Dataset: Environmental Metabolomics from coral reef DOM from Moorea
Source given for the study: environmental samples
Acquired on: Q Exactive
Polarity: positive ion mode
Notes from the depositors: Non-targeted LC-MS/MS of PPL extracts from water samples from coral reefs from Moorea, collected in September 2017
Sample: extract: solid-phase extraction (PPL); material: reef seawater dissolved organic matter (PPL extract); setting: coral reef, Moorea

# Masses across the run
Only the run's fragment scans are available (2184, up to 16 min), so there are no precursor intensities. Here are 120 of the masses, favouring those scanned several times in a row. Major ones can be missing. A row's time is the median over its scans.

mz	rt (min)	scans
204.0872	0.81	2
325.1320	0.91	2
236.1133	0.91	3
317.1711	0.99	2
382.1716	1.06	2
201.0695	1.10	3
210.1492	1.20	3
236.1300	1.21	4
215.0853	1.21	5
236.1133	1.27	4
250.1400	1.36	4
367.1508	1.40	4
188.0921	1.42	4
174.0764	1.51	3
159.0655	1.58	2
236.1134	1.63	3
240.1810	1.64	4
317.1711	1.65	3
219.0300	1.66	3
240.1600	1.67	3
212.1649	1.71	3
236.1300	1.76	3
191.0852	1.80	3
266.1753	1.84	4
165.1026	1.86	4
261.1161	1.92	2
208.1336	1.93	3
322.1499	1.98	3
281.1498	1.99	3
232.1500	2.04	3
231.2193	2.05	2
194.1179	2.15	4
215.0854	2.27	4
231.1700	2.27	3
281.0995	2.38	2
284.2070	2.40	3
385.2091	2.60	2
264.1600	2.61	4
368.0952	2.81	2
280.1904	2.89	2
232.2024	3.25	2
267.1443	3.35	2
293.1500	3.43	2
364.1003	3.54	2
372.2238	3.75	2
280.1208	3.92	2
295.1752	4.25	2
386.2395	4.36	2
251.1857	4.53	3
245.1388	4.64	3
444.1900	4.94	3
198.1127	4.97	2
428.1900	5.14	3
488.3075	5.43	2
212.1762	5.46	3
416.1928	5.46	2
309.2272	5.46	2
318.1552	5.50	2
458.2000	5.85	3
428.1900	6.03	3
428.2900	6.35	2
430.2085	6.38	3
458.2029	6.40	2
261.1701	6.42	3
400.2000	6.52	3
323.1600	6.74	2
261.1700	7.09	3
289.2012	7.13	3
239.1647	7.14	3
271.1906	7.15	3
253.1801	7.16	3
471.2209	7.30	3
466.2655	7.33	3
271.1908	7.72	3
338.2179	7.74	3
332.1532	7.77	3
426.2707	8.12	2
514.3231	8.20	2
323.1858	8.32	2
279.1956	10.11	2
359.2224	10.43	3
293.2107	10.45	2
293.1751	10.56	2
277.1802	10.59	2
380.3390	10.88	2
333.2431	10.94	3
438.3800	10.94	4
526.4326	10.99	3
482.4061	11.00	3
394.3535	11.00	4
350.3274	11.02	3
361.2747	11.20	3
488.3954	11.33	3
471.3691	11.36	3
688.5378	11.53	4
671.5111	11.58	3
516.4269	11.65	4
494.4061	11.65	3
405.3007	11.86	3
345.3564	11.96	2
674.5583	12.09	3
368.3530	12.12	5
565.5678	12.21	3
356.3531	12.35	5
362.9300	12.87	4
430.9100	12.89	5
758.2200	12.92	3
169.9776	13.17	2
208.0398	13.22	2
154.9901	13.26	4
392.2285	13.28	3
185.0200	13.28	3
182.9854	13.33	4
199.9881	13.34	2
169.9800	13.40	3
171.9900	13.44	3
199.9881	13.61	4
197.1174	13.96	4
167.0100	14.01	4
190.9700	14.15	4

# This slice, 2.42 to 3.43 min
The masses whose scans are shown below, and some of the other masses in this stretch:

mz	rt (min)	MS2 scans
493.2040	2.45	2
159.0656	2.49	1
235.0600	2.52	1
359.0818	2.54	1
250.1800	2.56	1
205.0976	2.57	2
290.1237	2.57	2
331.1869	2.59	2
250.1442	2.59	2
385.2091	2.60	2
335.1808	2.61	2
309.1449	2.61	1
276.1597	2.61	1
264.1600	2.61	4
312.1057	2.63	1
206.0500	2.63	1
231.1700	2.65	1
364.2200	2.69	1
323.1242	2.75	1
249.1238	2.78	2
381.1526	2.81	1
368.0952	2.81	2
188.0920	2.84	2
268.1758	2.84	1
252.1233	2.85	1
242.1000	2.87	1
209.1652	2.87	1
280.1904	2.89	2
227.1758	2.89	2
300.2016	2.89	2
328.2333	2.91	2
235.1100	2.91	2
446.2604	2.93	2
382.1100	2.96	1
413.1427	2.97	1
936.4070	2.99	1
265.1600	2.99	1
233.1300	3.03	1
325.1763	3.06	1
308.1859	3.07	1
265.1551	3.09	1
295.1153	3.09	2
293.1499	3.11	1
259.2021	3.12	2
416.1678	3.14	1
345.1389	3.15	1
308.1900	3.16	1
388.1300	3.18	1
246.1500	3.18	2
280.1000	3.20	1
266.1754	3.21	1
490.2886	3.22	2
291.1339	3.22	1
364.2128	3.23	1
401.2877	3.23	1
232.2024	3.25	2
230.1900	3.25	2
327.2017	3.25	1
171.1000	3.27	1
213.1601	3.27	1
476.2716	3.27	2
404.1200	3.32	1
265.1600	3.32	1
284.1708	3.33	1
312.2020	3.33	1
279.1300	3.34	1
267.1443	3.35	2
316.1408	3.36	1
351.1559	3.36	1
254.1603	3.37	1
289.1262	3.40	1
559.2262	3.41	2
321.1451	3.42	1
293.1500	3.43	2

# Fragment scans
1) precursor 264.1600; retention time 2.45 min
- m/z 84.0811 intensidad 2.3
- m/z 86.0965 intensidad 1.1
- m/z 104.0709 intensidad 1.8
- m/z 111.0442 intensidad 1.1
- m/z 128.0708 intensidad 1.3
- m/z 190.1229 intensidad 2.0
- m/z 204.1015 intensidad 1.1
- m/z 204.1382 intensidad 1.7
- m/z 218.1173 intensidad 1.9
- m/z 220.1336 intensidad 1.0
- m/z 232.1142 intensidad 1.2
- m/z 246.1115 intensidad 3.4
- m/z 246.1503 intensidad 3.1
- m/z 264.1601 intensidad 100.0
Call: Ion formula probably C15H22NO3+. Confidence 0.81.

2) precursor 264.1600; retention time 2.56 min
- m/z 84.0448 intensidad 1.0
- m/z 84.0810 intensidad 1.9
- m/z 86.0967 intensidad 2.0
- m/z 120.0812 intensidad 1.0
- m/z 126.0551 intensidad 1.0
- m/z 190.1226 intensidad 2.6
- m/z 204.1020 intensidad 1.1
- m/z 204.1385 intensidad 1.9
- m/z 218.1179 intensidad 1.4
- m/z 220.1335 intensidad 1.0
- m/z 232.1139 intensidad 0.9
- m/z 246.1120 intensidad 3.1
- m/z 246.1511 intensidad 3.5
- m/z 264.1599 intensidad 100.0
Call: Ion formula probably C15H22NO3+. Confidence 0.81.

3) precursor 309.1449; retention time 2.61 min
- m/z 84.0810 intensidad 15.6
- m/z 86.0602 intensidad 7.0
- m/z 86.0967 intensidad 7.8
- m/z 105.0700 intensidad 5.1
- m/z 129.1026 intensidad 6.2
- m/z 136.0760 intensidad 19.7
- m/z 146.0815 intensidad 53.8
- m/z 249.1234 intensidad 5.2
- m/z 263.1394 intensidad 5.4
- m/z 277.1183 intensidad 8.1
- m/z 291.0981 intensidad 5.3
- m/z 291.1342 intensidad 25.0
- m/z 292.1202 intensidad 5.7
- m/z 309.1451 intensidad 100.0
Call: Ion C15H21N2O5+, likely [M+H]+ of C15H20N2O5; structure open. Confidence 0.83. Class: Carboxylic acids and derivatives.

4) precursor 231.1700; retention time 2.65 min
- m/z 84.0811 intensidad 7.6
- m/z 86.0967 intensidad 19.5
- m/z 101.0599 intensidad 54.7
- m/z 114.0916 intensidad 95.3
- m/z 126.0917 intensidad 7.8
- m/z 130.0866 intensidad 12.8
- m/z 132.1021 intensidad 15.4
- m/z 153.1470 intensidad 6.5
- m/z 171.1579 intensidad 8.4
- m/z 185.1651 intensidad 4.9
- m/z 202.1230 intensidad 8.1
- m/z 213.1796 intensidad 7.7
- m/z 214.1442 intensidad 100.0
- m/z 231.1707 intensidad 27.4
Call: Ion C11H23N2O3+, likely [M+H]+ of C11H22N2O3; structure open. Confidence 0.97.

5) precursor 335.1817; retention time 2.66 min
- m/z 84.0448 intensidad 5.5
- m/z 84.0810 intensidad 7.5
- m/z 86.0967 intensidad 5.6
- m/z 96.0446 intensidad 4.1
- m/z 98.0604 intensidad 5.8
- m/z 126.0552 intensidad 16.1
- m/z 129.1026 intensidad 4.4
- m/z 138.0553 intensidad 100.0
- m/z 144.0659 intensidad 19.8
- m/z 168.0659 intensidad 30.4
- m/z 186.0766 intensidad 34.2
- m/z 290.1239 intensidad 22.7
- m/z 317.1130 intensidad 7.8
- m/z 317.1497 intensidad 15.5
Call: Ion formula probably C14H27N2O7+. Confidence 0.77. Class: Organooxygen compounds.

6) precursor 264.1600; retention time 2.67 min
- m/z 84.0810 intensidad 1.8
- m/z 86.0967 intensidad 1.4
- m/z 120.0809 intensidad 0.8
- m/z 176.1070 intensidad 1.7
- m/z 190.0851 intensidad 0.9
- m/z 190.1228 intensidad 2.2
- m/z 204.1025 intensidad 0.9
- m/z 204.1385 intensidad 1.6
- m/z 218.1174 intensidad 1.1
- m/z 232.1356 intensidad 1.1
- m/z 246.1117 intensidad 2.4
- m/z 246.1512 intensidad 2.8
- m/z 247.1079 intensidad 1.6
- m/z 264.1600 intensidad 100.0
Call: Ion formula probably C15H22NO3+. Confidence 0.81.

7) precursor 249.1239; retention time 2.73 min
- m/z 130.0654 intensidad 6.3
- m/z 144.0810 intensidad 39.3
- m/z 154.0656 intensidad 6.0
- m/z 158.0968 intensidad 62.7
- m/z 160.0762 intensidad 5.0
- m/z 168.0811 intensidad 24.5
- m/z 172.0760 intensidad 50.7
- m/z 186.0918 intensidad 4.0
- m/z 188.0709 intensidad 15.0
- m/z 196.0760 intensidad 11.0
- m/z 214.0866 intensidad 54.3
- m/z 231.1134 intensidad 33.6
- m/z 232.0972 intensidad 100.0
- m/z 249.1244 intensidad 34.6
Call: Ion C13H17N2O3+, likely [M+H]+ of C13H16N2O3; structure open. Confidence 0.80.
Structure candidates for C13H16N2O3 [M+H]+, most likely first:
- 2-amino-3-[2-(2-hydroxyethyl)-1H-indol-3-yl]propanoic acid, NC(Cc1c(CCO)[nH]c2ccccc12)C(=O)O (19%)
- NC(CC12OCCC1Nc1ccccc12)C(=O)O (3%)
- NC(CC12CCOC1Nc1ccccc12)C(=O)O (3%)
- other (75%)

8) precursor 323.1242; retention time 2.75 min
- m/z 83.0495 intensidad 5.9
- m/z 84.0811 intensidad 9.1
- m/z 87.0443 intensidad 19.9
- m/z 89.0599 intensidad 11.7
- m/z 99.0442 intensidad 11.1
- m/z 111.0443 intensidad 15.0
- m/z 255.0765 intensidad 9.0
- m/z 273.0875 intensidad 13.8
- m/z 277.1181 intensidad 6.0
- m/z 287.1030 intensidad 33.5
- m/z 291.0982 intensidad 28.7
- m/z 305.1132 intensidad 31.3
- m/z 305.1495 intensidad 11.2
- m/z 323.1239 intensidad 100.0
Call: Composition C15H19N2O6+; not identified further. Confidence 1.00.

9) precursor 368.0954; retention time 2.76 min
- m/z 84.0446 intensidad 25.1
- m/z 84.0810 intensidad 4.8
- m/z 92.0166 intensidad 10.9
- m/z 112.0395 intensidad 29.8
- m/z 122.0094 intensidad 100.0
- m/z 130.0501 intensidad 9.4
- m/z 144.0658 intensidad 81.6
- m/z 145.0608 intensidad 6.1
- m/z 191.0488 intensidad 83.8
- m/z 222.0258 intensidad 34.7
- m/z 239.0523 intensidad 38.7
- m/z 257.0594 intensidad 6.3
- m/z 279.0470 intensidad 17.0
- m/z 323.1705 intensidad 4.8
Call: Assigned product ions: 239.0523 C7H15N2O3S2+, 222.0258 C7H12NO3S2+, 191.0488 C6H11N2O3S+, 144.0658 C6H10NO3+, 112.0395 C5H6NO2+, 84.0446 C4H6NO+. Ion C12H22N3O6S2+, likely [M+H]+ of C12H21N3O6S2; structure open. Confidence 0.91.

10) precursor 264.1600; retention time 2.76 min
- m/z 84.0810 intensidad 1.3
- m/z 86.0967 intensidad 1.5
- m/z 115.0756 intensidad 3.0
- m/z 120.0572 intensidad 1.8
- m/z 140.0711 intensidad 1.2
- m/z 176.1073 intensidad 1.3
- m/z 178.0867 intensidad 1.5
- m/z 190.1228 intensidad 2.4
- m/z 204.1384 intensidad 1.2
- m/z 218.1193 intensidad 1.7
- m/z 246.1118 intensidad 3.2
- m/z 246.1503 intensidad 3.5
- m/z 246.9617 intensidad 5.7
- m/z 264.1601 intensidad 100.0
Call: Composition C15H22NO3+; not identified further. Confidence 0.91.

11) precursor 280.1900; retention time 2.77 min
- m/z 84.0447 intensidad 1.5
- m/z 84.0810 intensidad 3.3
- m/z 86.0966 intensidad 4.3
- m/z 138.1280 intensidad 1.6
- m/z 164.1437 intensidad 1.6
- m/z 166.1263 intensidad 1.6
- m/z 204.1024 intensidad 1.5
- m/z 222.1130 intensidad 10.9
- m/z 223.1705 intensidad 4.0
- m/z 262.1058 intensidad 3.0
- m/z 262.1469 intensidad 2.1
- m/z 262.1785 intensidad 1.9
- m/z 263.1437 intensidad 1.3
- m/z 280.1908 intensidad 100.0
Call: Ion formula probably C16H26NO3+. This scan alone may not settle the call. Confidence 0.56.

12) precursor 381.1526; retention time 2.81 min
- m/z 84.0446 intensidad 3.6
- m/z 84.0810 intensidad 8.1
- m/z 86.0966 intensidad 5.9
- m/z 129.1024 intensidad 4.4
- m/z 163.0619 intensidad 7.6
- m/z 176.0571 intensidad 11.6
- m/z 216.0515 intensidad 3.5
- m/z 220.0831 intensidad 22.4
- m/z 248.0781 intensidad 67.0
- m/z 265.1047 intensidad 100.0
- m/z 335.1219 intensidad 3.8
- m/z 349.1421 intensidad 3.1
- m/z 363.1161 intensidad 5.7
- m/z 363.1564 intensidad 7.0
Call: Ion C15H21N6O6+, likely [M+H]+ of C15H20N6O6; structure open. Confidence 0.86.

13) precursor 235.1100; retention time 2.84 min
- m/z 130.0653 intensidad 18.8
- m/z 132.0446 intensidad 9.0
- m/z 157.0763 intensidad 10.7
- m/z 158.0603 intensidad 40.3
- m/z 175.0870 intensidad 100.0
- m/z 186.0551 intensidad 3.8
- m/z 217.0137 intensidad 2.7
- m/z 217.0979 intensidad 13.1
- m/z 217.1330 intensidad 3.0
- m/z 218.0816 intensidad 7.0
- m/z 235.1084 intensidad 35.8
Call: Ion C12H15N2O3+, likely [M+H]+ of C12H14N2O3; structure open. Confidence 0.87.

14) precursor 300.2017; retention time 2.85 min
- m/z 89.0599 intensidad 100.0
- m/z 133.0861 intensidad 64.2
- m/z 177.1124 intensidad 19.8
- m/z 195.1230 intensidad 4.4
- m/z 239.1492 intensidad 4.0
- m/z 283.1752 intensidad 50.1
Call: Peaks explained: 283.1752 C12H27O7+, 133.0861 C6H13O3+, 89.0599 C4H9O2+. Best structure, with high confidence: Hexaethylene glycol, OCCOCCOCCOCCOCCOCCO (C12H26O7, [M+NH4]+). Confidence 0.95. Class: Organooxygen compounds.
Structure candidates for C12H26O7 [M+NH4]+, most likely first:
- Hexaethylene glycol, OCCOCCOCCOCCOCCOCCO (95%)
- other (5%)

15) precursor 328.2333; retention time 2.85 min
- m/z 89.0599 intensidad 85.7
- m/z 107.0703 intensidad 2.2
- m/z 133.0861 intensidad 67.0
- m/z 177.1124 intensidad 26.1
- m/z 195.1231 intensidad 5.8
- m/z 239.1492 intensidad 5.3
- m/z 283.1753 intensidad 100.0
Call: [M+NH4]+ of C14H30O7; best candidate, uncertain: CCOCCOCCOCCOCCOCCOCCO. Confidence 0.63. Class: Organooxygen compounds.
Structure candidates for C14H30O7 [M+NH4]+, most likely first:
- CCOCCOCCOCCOCCOCCOCCO (63%)
- other (37%)

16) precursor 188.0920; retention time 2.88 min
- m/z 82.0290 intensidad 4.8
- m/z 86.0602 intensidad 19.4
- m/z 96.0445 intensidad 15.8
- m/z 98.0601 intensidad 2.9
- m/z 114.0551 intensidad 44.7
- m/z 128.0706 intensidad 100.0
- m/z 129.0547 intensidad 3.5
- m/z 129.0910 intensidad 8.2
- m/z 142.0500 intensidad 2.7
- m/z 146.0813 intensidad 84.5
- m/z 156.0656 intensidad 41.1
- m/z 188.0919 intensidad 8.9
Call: Fragments: 146.0813 C6H12NO3+, 128.0706 C6H10NO2+. Composition C8H14NO4+; not identified further. Confidence 1.00.

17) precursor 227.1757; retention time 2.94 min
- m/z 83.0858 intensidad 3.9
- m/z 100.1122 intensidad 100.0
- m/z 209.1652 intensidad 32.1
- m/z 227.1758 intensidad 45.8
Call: Composition C12H23N2O2+; not identified further. Confidence 1.00.

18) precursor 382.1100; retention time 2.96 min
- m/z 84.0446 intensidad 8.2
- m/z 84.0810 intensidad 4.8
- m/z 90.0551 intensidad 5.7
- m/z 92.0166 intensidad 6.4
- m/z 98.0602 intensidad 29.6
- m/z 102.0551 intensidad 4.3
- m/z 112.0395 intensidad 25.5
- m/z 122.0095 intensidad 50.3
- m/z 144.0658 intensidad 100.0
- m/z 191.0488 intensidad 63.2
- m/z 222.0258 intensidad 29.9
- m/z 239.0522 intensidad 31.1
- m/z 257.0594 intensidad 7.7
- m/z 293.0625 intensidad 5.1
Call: Peaks explained: 191.0488 C6H11N2O3S+, 144.0658 C6H10NO3+. Ion C13H24N3O6S2+, likely [M+H]+ of C13H23N3O6S2; structure open. Confidence 0.96. Class: Carboxylic acids and derivatives.

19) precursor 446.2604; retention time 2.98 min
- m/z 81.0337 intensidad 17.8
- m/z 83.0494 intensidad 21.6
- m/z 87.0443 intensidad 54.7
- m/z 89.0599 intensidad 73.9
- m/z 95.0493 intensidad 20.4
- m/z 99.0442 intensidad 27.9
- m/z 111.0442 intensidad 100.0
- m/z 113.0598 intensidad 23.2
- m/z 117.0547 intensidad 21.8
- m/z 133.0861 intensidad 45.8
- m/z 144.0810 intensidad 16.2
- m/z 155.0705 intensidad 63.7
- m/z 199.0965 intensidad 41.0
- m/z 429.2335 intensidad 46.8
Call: Ion C18H40NO11+, likely [M+NH4]+ of C18H36O11; structure open. Confidence 0.98. Class: Organooxygen compounds.

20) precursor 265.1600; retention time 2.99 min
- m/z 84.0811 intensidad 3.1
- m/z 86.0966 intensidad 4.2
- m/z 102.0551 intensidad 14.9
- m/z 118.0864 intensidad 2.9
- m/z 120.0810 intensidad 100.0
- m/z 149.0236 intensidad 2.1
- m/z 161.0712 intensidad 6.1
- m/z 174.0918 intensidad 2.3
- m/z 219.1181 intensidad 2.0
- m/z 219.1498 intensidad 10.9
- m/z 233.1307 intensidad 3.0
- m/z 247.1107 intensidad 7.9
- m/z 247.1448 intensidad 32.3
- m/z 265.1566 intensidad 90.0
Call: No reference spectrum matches. Formula: undetermined. Low-mass fragments fit 102.0551 C4H8NO2+.

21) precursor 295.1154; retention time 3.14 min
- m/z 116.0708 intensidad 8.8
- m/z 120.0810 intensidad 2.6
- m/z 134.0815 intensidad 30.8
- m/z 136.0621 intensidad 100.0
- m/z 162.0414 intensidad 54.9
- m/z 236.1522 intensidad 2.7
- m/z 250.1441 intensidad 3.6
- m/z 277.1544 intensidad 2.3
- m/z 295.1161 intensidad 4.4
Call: Ion C11H15N6O4+, likely [M+H]+ of C11H14N6O4; structure open. Confidence 0.99.
Structure candidates for C11H14N6O4 [M+H]+, most likely first:
- COC(=O)C(NC(=O)Nc1ncnc2nc[nH]c12)C(C)O (in silico) (21%)
- other (79%)

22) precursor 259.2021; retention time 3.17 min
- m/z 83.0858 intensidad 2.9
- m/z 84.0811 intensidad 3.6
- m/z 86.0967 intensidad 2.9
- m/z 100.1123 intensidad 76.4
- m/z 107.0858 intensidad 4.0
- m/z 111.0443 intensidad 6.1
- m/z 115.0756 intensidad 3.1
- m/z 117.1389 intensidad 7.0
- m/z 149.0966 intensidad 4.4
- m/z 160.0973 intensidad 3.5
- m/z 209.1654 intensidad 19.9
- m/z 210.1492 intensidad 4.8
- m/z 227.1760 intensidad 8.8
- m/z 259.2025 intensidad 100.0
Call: Assigned product ions: 209.1654 C12H21N2O+, 100.1123 C6H14N+. Ion C13H27N2O3+, likely [M+H]+ of C13H26N2O3; structure open. Confidence 0.95. Class: Fatty Acyls.
Structure candidates for C13H26N2O3 [M+H]+, most likely first:
- methyl 6-(6-aminohexylamino)-6-oxohexanoate, COC(=O)CCCCC(=O)NCCCCCCN (45%)
- 7-(6-aminohexylamino)-7-oxoheptanoic acid, NCCCCCCNC(=O)CCCCCC(=O)O (18%)
- other (37%)

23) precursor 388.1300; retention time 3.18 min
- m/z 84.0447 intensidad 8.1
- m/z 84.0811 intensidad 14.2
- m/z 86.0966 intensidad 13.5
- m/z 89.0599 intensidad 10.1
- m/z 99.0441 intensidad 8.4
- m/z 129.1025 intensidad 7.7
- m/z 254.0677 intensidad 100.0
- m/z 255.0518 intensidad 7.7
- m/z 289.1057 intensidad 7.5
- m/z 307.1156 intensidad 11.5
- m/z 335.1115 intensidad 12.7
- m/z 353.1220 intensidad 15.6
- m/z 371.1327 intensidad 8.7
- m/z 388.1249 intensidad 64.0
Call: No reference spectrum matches. Formula: undetermined. Low-mass fragments fit 99.0441 C5H7O2+, 89.0599 C4H9O2+, 86.0966 C5H12N+, 84.0811 C5H10N+, 84.0447 C4H6NO+.

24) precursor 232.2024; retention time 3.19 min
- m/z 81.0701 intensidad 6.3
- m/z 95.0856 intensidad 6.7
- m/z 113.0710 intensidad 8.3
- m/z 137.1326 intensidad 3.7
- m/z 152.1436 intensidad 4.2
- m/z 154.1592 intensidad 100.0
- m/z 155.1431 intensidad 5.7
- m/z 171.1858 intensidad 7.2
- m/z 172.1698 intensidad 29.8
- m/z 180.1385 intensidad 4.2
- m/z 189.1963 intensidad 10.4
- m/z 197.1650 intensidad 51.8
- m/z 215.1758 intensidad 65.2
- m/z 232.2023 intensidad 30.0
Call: Ion C11H26N3O2+, likely [M+H]+ of C11H25N3O2; structure open. Confidence 0.77.

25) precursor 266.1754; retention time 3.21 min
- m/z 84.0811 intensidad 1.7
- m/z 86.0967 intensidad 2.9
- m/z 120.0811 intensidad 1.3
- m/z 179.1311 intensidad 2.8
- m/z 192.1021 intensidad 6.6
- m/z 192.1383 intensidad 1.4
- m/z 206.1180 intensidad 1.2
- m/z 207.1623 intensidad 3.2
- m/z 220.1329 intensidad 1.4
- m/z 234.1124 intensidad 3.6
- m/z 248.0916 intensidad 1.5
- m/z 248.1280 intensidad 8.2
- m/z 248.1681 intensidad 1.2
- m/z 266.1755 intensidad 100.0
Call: Ion C15H24NO3+, likely [M+H]+ of C15H23NO3; structure open. Confidence 0.80.

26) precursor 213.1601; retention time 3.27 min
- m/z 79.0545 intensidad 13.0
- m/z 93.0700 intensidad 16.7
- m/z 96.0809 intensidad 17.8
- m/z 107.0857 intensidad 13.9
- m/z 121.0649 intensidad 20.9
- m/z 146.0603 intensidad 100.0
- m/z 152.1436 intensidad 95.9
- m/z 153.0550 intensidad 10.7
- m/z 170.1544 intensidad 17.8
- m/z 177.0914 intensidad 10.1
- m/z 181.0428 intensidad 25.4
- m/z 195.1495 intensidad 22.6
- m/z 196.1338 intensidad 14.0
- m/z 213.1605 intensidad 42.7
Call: Peaks explained: 195.1495 C11H19N2O+, 152.1436 C10H18N+, 121.0649 C8H9O+, 96.0809 C6H10N+. Composition C11H21N2O2+; not identified further. Confidence 0.99.

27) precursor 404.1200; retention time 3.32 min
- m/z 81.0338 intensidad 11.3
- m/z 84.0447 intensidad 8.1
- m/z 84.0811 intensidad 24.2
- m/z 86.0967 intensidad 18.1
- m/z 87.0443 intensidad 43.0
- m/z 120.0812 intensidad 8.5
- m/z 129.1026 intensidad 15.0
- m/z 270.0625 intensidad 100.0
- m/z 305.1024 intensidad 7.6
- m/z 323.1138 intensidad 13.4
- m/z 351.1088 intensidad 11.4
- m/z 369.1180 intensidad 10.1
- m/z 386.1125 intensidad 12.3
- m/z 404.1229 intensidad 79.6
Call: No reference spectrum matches. Candidate ion formulas, none certain: C17H18N5O7+ 0.23. Low-mass fragments fit 129.1026 C6H13N2O+, 87.0443 C4H7O2+, 86.0967 C5H12N+, 84.0811 C5H10N+, 81.0338 C5H5O+. Commonly read as 86.0967 (leucine or isoleucine immonium), 84.0811 (lysine or pipecolate immonium), though other structures fit.

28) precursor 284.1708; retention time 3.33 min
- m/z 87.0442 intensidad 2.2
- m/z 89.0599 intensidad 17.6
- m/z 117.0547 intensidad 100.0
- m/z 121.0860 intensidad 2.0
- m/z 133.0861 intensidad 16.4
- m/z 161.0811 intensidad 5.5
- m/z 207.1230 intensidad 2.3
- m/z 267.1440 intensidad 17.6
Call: Peaks explained: 117.0547 C5H9O3+, 89.0599 C4H9O2+. [M+NH4]+ of C11H22O7; best candidate, uncertain: COC(=O)COCCOCCOCCOCCO. Confidence 0.69. Class: Carboxylic acids and derivatives.
Structure candidates for C11H22O7 [M+NH4]+, most likely first:
- COC(=O)COCCOCCOCCOCCO (69%)
- other (31%)

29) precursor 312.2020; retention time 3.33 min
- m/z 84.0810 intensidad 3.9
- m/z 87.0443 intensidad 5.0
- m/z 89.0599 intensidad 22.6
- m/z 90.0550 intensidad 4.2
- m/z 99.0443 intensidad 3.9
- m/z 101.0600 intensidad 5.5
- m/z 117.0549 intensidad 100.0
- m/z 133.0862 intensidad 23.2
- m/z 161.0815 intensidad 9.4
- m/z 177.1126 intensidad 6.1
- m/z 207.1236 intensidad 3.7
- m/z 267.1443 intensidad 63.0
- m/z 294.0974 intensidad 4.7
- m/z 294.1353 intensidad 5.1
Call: Peaks explained: 267.1443 C11H23O7+, 117.0549 C5H9O3+. Ion C13H30NO7+, likely [M+NH4]+ of C13H26O7; structure open. Confidence 0.75.

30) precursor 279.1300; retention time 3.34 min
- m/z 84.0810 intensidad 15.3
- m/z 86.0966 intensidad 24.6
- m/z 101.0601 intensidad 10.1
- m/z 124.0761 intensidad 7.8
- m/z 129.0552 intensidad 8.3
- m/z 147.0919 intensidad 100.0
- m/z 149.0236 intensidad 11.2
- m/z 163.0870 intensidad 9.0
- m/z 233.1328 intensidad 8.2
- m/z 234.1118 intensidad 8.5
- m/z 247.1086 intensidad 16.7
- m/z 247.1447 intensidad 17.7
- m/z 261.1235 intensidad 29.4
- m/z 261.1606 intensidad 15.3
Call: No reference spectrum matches. Candidate ion formulas, none certain: C9H19N4O6+ 0.58. Top candidate: [M+H]+ of C9H18N4O6. Assuming C9H19N4O6+: fragments: 86.0966 C5H12N+, 84.0810 C5H10N+.

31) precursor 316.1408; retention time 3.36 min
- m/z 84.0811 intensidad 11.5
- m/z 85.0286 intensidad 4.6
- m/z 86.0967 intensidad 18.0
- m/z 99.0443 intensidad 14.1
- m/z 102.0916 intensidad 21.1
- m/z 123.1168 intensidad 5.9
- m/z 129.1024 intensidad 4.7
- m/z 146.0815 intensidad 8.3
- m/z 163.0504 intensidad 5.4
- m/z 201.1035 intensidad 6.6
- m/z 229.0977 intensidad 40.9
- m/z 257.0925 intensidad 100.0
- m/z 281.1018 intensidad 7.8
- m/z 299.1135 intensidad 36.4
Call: [M+H]+ of C15H17N5O3; best candidate, uncertain: N=C(N)NCCC=C1NC(=O)N(C=Cc2ccc(O)cc2)C1=O. Confidence 0.64.
Structure candidates for C15H17N5O3 [M+H]+, most likely first:
- N=C(N)NCCC=C1NC(=O)N(C=Cc2ccc(O)cc2)C1=O (64%)
- other (36%)

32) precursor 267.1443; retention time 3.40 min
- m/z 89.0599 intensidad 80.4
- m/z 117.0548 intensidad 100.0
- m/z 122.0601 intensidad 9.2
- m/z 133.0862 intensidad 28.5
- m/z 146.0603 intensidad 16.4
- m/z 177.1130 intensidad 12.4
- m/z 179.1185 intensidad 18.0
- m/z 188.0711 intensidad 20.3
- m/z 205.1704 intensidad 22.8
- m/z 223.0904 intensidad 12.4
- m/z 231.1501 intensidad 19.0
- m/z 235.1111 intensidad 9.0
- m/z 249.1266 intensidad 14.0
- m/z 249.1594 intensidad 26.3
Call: Elutes with scan 28, and together they fit one molecule, C11H22O7, as [M+NH4]+ there and [M+H]+ here. The ion is then C11H23O7+.

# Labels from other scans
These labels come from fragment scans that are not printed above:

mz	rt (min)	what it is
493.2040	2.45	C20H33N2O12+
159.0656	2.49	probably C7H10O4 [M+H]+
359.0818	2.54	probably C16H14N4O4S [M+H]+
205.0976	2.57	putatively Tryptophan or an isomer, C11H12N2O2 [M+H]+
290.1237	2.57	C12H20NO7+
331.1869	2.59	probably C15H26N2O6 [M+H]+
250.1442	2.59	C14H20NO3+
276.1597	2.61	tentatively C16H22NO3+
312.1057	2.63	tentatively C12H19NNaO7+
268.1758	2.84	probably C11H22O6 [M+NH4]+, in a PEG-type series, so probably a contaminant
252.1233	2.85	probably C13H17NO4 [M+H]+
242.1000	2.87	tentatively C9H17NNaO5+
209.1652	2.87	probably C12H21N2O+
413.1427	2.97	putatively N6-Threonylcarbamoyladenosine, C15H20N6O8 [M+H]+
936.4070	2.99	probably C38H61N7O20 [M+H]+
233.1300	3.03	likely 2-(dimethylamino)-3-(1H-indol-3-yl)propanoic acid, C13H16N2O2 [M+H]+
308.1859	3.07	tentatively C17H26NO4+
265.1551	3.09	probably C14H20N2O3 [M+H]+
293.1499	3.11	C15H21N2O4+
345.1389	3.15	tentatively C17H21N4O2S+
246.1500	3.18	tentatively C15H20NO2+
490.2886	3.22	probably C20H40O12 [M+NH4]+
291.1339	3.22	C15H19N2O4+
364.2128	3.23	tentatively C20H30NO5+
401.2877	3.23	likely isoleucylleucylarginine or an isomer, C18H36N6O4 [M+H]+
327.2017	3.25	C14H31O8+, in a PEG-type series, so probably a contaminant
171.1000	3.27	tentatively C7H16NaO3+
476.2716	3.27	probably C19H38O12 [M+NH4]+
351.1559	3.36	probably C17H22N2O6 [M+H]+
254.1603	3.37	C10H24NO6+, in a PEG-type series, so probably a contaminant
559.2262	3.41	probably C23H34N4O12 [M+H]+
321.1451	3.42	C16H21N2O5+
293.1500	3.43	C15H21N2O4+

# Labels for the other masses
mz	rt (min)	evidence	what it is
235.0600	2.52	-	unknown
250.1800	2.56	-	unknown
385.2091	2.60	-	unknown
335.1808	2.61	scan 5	tentatively C14H27N2O7+
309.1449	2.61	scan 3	probably C15H20N2O5 [M+H]+
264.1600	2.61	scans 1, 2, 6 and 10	tentatively C15H22NO3+
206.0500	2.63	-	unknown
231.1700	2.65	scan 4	probably C11H22N2O3 [M+H]+
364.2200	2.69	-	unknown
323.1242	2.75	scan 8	C15H19N2O6+
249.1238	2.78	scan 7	probably C13H16N2O3 [M+H]+
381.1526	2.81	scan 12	probably C15H20N6O6 [M+H]+
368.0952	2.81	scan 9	probably C12H21N3O6S2 [M+H]+
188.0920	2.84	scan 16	C8H14NO4+
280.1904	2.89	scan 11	tentatively C16H26NO3+
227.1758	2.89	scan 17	C12H23N2O2+
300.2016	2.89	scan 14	Hexaethylene glycol, C12H26O7 [M+NH4]+, usually a lab contaminant
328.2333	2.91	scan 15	tentatively CCOCCOCCOCCOCCOCCOCCO, C14H30O7 [M+NH4]+, usually a lab contaminant
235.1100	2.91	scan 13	probably C12H14N2O3 [M+H]+
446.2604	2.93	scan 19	probably C18H36O11 [M+NH4]+
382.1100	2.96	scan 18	probably C13H23N3O6S2 [M+H]+
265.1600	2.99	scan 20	unknown
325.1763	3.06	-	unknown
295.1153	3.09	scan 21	probably C11H14N6O4 [M+H]+
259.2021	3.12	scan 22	probably C13H26N2O3 [M+H]+
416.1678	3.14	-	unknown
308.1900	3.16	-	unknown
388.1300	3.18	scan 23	unknown
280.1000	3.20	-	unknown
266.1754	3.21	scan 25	probably C15H23NO3 [M+H]+
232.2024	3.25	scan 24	probably C11H25N3O2 [M+H]+
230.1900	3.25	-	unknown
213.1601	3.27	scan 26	C11H21N2O2+
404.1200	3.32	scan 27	unknown
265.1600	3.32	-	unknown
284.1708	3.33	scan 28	tentatively COC(=O)COCCOCCOCCOCCO, C11H22O7 [M+NH4]+, usually a lab contaminant
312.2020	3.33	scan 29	probably C13H26O7 [M+NH4]+, in a PEG-type series, so probably a contaminant
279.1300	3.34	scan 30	unknown
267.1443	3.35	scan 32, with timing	probably [M+H]+ of the molecule that gives 284.1708 (tentatively COC(=O)COCCOCCOCCOCCO), usually a lab contaminant
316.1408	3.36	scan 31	tentatively N=C(N)NCCC=C1NC(=O)N(C=Cc2ccc(O)cc2)C1=O, C15H17N5O3 [M+H]+
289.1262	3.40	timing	probably [M+Na]+ of the molecule that gives 284.1708 (tentatively COC(=O)COCCOCCOCCOCCO), usually a lab contaminant

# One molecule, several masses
- At 3.33 min, 3 masses probably come from one molecule, tentatively COC(=O)COCCOCCOCCOCCO (C11H22O7), usually a lab contaminant: 284.1708 [M+NH4]+, 267.1443 [M+H]+ and 289.1262 [M+Na]+.